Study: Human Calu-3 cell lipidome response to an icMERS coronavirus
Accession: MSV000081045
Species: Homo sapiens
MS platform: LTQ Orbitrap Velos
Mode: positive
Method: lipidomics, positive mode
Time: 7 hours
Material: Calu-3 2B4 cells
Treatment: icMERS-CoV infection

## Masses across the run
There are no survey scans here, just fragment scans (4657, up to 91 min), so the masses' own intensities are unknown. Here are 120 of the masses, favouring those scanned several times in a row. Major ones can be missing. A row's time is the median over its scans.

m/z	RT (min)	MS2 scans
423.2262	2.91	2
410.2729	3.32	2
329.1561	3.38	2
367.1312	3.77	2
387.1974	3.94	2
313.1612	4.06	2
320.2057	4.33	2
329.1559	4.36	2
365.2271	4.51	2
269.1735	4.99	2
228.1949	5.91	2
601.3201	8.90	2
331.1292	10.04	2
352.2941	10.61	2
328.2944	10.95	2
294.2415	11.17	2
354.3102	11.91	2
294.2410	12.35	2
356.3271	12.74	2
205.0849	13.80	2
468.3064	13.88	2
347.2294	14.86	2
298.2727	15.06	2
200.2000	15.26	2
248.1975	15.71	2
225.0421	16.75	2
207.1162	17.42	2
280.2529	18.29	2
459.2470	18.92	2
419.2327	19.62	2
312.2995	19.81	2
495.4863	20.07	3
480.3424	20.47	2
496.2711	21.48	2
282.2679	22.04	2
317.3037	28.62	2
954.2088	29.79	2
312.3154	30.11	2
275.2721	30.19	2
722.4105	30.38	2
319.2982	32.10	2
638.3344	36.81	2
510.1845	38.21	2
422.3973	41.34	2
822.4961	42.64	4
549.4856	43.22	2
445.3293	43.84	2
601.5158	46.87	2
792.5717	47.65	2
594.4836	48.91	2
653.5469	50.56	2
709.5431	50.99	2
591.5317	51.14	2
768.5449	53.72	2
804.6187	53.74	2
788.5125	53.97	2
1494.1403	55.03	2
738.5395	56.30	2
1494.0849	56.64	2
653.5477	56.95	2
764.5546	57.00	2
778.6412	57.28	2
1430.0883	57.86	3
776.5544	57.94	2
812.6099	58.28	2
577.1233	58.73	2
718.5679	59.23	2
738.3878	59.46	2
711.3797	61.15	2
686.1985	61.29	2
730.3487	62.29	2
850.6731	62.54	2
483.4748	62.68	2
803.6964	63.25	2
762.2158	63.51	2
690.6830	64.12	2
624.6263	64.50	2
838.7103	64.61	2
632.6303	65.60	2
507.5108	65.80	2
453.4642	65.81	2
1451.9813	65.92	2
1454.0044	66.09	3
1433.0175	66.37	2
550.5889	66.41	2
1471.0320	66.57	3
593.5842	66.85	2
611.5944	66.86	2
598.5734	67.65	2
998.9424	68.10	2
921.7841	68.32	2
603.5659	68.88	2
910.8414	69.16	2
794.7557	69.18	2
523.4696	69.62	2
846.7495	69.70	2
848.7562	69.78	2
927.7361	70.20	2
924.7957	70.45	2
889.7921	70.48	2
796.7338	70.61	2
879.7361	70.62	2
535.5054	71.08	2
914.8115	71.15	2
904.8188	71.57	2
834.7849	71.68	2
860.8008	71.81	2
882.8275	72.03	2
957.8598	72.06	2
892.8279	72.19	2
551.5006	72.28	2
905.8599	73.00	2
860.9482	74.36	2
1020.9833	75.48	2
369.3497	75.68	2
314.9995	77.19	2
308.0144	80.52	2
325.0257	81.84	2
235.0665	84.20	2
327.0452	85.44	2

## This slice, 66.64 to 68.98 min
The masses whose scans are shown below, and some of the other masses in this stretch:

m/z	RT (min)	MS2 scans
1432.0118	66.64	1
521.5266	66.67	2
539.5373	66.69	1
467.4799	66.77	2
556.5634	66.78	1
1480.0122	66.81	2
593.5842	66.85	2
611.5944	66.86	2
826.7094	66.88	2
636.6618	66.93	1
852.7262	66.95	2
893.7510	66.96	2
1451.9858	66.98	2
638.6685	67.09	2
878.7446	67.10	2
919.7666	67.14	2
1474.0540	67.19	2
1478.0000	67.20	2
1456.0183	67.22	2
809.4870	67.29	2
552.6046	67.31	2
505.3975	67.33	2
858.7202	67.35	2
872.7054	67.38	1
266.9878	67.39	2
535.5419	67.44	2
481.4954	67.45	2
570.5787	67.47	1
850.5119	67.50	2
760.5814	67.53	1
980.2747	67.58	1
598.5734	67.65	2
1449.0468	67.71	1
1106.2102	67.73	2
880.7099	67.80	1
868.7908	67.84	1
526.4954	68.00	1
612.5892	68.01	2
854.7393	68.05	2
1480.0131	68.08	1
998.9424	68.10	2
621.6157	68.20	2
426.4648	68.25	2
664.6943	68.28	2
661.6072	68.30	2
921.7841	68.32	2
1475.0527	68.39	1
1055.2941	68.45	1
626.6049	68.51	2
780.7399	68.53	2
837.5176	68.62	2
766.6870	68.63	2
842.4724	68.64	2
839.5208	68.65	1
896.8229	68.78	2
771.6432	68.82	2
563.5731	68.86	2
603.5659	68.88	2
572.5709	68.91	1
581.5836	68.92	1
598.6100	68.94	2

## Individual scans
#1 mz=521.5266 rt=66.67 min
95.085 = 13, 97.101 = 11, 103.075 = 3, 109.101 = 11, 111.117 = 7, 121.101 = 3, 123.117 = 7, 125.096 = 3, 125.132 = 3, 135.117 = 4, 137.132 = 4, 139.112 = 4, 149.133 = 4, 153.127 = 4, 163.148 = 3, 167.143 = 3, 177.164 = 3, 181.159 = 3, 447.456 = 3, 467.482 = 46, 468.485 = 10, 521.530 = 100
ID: Formula candidates: C35H69O2+ 0.87. Under C35H69O2+: assigned product ions: 467.482 C31H63O2+, 447.456 C31H59O+, 181.159 C12H21O+, 177.164 C13H21+, 167.143 C11H19O+, 163.148 C12H19+, 153.127 C10H17O+, 149.133 C11H17+, 139.112 C9H15O+, 137.132 C10H17+, 135.117 C10H15+, 125.132 C9H17+, 125.096 C8H13O+, 123.117 C9H15+, 121.101 C9H13+, 111.117 C8H15+, 109.101 C8H13+, 103.075 C5H11O2+, 97.101 C7H13+, 95.085 C7H11+.

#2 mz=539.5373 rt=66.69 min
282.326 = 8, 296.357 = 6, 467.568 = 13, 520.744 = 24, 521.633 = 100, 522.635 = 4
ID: Best ion formula, uncertain: C35H71O3+. This ion alone may not settle the call.

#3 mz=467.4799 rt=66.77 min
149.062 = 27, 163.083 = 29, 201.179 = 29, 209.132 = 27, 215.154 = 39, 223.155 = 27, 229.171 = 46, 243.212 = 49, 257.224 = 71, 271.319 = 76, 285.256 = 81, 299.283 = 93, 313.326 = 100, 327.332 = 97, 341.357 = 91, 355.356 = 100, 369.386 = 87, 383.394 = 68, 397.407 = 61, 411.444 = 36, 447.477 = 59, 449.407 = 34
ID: Best ion formula, uncertain: C31H63O2+. This scan alone may not settle the call. Much of the strong signal is not assigned to this ion.

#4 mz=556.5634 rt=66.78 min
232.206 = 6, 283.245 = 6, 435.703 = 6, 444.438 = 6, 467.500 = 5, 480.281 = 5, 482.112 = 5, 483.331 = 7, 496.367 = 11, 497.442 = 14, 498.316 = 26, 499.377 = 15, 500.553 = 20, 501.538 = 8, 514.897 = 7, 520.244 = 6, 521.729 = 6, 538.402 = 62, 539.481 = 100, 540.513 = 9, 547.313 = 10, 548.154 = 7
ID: Best ion formula, uncertain: C35H74NO3+.

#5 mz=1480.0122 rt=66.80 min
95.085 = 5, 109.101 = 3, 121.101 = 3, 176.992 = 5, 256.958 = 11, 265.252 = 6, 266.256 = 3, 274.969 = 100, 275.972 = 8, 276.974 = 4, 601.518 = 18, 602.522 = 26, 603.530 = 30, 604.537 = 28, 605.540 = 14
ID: Best ion formula, uncertain: C81H148NaO17P2+. The selected precursor is its M+2 isotope peak.

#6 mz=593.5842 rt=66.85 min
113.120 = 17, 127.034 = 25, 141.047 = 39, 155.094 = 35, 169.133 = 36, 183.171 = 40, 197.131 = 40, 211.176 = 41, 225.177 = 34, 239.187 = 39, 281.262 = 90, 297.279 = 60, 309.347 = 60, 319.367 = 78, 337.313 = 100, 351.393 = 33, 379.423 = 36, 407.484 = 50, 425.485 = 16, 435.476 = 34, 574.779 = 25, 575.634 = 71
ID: Best ion formula, uncertain: C39H77O3+. This scan alone may not settle the call. Much of the strong signal is not assigned to this ion.

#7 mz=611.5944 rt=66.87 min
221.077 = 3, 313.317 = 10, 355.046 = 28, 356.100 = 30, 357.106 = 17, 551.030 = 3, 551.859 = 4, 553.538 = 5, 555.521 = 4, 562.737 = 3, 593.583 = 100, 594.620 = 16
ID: Best ion formula, uncertain: C39H79O4+.

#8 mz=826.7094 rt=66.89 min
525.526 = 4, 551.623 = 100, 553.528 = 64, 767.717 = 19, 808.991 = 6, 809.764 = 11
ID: Ion formula C49H96NO8+; adduct and structure open. This scan alone may not settle the call.

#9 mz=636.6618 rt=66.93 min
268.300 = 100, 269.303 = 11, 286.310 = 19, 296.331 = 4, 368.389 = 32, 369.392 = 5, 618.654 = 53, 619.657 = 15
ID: Tentatively N-[(2S,3R)-3-hydroxyoctadecan-2-yl]tetracosanamide, CCCCCCCCCCCCCCCCCCCCCCCC(=O)NC(C)C(O)CCCCCCCCCCCCCCC or a related isomer (C42H85NO2, [M+H]+). (p = 0.52).
Annotated peaks:
- 268.300 C18H38N+
- 286.310 C18H40NO+
- 368.389 C24H50NO+
- 618.654 C42H84NO+

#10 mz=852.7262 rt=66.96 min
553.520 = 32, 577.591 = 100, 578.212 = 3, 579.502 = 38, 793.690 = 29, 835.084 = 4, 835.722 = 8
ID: Best ion formula, uncertain: C51H98NO8+.
Annotated peaks:
- 553.520 C35H69O4+
- 577.591 C39H77O2+
- 793.690 C49H93O7+

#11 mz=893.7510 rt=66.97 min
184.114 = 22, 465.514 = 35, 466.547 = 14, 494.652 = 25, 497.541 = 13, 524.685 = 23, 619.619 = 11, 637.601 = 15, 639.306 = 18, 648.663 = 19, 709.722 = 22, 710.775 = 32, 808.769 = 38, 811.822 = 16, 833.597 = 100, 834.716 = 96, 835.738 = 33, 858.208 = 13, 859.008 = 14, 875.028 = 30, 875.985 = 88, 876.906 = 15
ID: Best ion formula, uncertain: C53H101N2O8+. This ion alone may not settle the call.

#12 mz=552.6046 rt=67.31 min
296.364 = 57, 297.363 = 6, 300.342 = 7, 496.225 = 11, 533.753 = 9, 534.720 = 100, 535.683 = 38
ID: Likely inorganic or metal-containing ion. This scan alone may not settle the call. (p = 0.78)

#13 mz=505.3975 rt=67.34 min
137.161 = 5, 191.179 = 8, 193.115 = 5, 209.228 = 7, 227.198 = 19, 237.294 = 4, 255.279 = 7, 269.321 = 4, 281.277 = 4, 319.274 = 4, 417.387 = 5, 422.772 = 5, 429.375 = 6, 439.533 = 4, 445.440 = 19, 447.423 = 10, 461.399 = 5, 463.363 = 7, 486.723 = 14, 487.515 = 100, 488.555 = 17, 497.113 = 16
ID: Best ion formula, uncertain: C30H53N2O4+. This scan alone may not settle the call.

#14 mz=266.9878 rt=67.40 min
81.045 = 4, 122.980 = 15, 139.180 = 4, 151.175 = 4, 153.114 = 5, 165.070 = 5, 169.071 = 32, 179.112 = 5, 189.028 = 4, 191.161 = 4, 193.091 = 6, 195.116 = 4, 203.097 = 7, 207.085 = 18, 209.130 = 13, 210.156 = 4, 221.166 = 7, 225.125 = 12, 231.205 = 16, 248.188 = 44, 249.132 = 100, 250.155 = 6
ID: Likely inorganic or metal-containing ion. This scan alone may not settle the call. (p = 0.78)

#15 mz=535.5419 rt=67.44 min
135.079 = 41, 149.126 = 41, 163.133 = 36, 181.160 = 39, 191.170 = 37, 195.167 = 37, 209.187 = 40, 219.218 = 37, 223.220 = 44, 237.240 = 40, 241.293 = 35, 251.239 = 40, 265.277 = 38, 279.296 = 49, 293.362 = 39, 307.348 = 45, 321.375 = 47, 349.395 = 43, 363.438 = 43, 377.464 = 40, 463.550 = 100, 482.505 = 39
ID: Likely inorganic or metal-containing ion. This scan alone may not settle the call. (p = 0.78)

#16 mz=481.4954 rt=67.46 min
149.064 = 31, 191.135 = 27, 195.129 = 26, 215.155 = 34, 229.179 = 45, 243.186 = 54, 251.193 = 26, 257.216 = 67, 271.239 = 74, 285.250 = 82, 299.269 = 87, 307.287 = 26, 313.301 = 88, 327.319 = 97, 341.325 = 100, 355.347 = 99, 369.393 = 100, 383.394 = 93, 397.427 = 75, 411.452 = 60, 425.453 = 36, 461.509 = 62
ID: Best ion formula, uncertain: C32H65O2+. This scan alone may not settle the call. Much of the strong signal is not assigned to this ion.

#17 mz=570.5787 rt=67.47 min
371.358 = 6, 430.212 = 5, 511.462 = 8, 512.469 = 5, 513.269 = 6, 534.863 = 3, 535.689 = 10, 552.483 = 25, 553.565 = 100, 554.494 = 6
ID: Best ion formula, uncertain: C36H76NO3+. This scan alone may not settle the call. Much of the strong signal is not assigned to this ion.

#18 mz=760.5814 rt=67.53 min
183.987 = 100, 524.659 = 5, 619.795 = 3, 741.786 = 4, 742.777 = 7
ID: Ion formula C42H83NO8P+; adduct and structure open.

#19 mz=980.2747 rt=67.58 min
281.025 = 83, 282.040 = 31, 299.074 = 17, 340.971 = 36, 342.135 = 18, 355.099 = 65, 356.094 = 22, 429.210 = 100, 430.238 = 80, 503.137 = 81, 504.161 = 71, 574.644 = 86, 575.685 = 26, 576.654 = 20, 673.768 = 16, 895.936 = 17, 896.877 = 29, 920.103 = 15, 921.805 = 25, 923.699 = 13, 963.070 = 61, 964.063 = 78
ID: Likely siloxane background ion. This scan alone may not settle the call. (p = 0.93)

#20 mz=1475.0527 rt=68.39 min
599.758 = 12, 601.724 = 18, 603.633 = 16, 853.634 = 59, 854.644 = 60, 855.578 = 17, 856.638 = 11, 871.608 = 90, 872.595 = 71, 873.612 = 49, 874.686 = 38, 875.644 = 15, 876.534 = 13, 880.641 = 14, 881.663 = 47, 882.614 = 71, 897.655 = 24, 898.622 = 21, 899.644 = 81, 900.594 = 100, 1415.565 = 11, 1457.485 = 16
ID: Best ion formula, uncertain: C81H152NO17P2+. The selected precursor is its M+2 isotope peak.

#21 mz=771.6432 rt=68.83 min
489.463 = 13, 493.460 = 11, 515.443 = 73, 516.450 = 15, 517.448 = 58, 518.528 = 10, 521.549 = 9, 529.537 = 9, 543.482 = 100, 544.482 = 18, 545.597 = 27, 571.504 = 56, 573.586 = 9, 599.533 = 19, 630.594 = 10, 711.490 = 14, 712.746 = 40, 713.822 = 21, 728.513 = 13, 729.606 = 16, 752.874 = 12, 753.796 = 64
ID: Ion formula C47H88NaO6+; adduct and structure open. This scan alone may not settle the call.

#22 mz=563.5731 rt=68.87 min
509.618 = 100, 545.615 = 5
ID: Likely inorganic or metal-containing ion. This scan alone may not settle the call. (p = 0.78)

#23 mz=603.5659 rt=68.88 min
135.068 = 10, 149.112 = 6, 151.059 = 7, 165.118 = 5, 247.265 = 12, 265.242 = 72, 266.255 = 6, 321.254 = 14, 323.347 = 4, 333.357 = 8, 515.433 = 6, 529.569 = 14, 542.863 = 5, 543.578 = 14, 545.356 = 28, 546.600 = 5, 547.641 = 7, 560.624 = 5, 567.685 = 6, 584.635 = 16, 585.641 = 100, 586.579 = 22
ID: Best ion formula, uncertain: C38H76NaO3+. This ion alone may not settle the call.

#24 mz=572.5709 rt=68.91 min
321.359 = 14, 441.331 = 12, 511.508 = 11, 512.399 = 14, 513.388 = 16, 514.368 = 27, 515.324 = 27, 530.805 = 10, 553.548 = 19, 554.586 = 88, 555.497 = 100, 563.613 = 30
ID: Best ion formula, uncertain: C37H75NNaO+. This ion alone may not settle the call.

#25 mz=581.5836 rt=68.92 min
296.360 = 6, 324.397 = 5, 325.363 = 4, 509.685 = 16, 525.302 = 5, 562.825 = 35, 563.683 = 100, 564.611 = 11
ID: Likely inorganic or metal-containing ion. (p = 0.80)

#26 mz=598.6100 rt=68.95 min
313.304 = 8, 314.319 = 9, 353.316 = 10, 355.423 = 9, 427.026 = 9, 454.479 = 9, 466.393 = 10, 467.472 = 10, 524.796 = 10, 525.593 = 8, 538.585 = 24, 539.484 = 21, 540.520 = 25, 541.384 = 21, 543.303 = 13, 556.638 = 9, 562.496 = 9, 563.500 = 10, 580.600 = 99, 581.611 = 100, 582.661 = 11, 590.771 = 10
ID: Best ion formula, uncertain: C38H80NO3+.

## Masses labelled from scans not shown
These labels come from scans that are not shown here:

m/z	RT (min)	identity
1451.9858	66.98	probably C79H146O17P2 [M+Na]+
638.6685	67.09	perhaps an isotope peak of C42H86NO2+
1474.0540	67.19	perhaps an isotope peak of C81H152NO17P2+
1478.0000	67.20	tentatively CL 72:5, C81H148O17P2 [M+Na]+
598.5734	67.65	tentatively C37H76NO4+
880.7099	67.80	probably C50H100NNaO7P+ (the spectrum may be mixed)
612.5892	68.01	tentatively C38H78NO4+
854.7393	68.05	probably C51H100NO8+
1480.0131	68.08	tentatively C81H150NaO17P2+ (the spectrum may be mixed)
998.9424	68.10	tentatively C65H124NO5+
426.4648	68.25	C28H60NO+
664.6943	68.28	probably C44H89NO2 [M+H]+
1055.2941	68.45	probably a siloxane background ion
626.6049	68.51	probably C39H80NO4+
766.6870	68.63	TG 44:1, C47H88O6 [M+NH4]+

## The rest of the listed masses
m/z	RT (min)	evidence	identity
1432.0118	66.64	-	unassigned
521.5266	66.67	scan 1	unassigned
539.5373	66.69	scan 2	tentatively C35H71O3+
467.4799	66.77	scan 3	tentatively C31H63O2+ (the spectrum may be mixed)
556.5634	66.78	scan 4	tentatively C35H74NO3+
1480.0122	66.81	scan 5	perhaps an isotope peak of C81H148NaO17P2+
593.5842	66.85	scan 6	tentatively C39H77O3+ (the spectrum may be mixed)
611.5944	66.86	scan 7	tentatively C39H79O4+
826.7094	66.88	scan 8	probably C49H96NO8+
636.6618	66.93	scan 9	tentatively N-[(2S,3R)-3-hydroxyoctadecan-2-yl]tetracosanamide or an isomer, C42H85NO2 [M+H]+
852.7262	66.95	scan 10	tentatively C51H98NO8+
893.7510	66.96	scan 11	tentatively C53H101N2O8+
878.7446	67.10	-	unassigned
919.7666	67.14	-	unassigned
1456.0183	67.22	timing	probably [M+H]+ of the molecule that gives 1478.0000 (tentatively CL 72:5)
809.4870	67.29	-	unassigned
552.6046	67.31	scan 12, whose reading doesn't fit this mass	unassigned
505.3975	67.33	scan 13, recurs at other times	tentatively C30H53N2O4+ (perhaps background, or a peak's tail)
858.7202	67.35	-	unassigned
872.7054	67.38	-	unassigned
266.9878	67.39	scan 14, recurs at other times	probably an inorganic or metal-containing ion (perhaps background, or a peak's tail)
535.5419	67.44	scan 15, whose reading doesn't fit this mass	unassigned
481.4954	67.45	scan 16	tentatively C32H65O2+ (the spectrum may be mixed)
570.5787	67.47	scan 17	tentatively C36H76NO3+ (the spectrum may be mixed)
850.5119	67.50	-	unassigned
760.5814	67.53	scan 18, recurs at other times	probably C42H83NO8P+ (perhaps background, or a peak's tail)
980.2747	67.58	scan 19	probably a siloxane background ion
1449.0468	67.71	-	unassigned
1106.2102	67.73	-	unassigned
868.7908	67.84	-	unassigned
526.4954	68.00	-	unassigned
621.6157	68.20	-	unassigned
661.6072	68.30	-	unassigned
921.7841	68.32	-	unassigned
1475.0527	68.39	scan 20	perhaps an isotope peak of C81H152NO17P2+
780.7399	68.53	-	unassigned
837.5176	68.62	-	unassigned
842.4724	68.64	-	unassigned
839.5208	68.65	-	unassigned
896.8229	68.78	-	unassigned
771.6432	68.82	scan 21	probably C47H88NaO6+
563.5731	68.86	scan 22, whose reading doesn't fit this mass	unassigned
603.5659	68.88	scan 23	tentatively C38H76NaO3+
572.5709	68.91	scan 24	tentatively C37H75NNaO+
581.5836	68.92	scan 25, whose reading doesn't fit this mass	unassigned
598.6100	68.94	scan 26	tentatively C38H80NO3+

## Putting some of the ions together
- At 67.20 min, 2 masses probably come from one molecule, tentatively CL 72:5 (C81H148O17P2): 1478.0000 [M+Na]+ and 1456.0183 [M+H]+.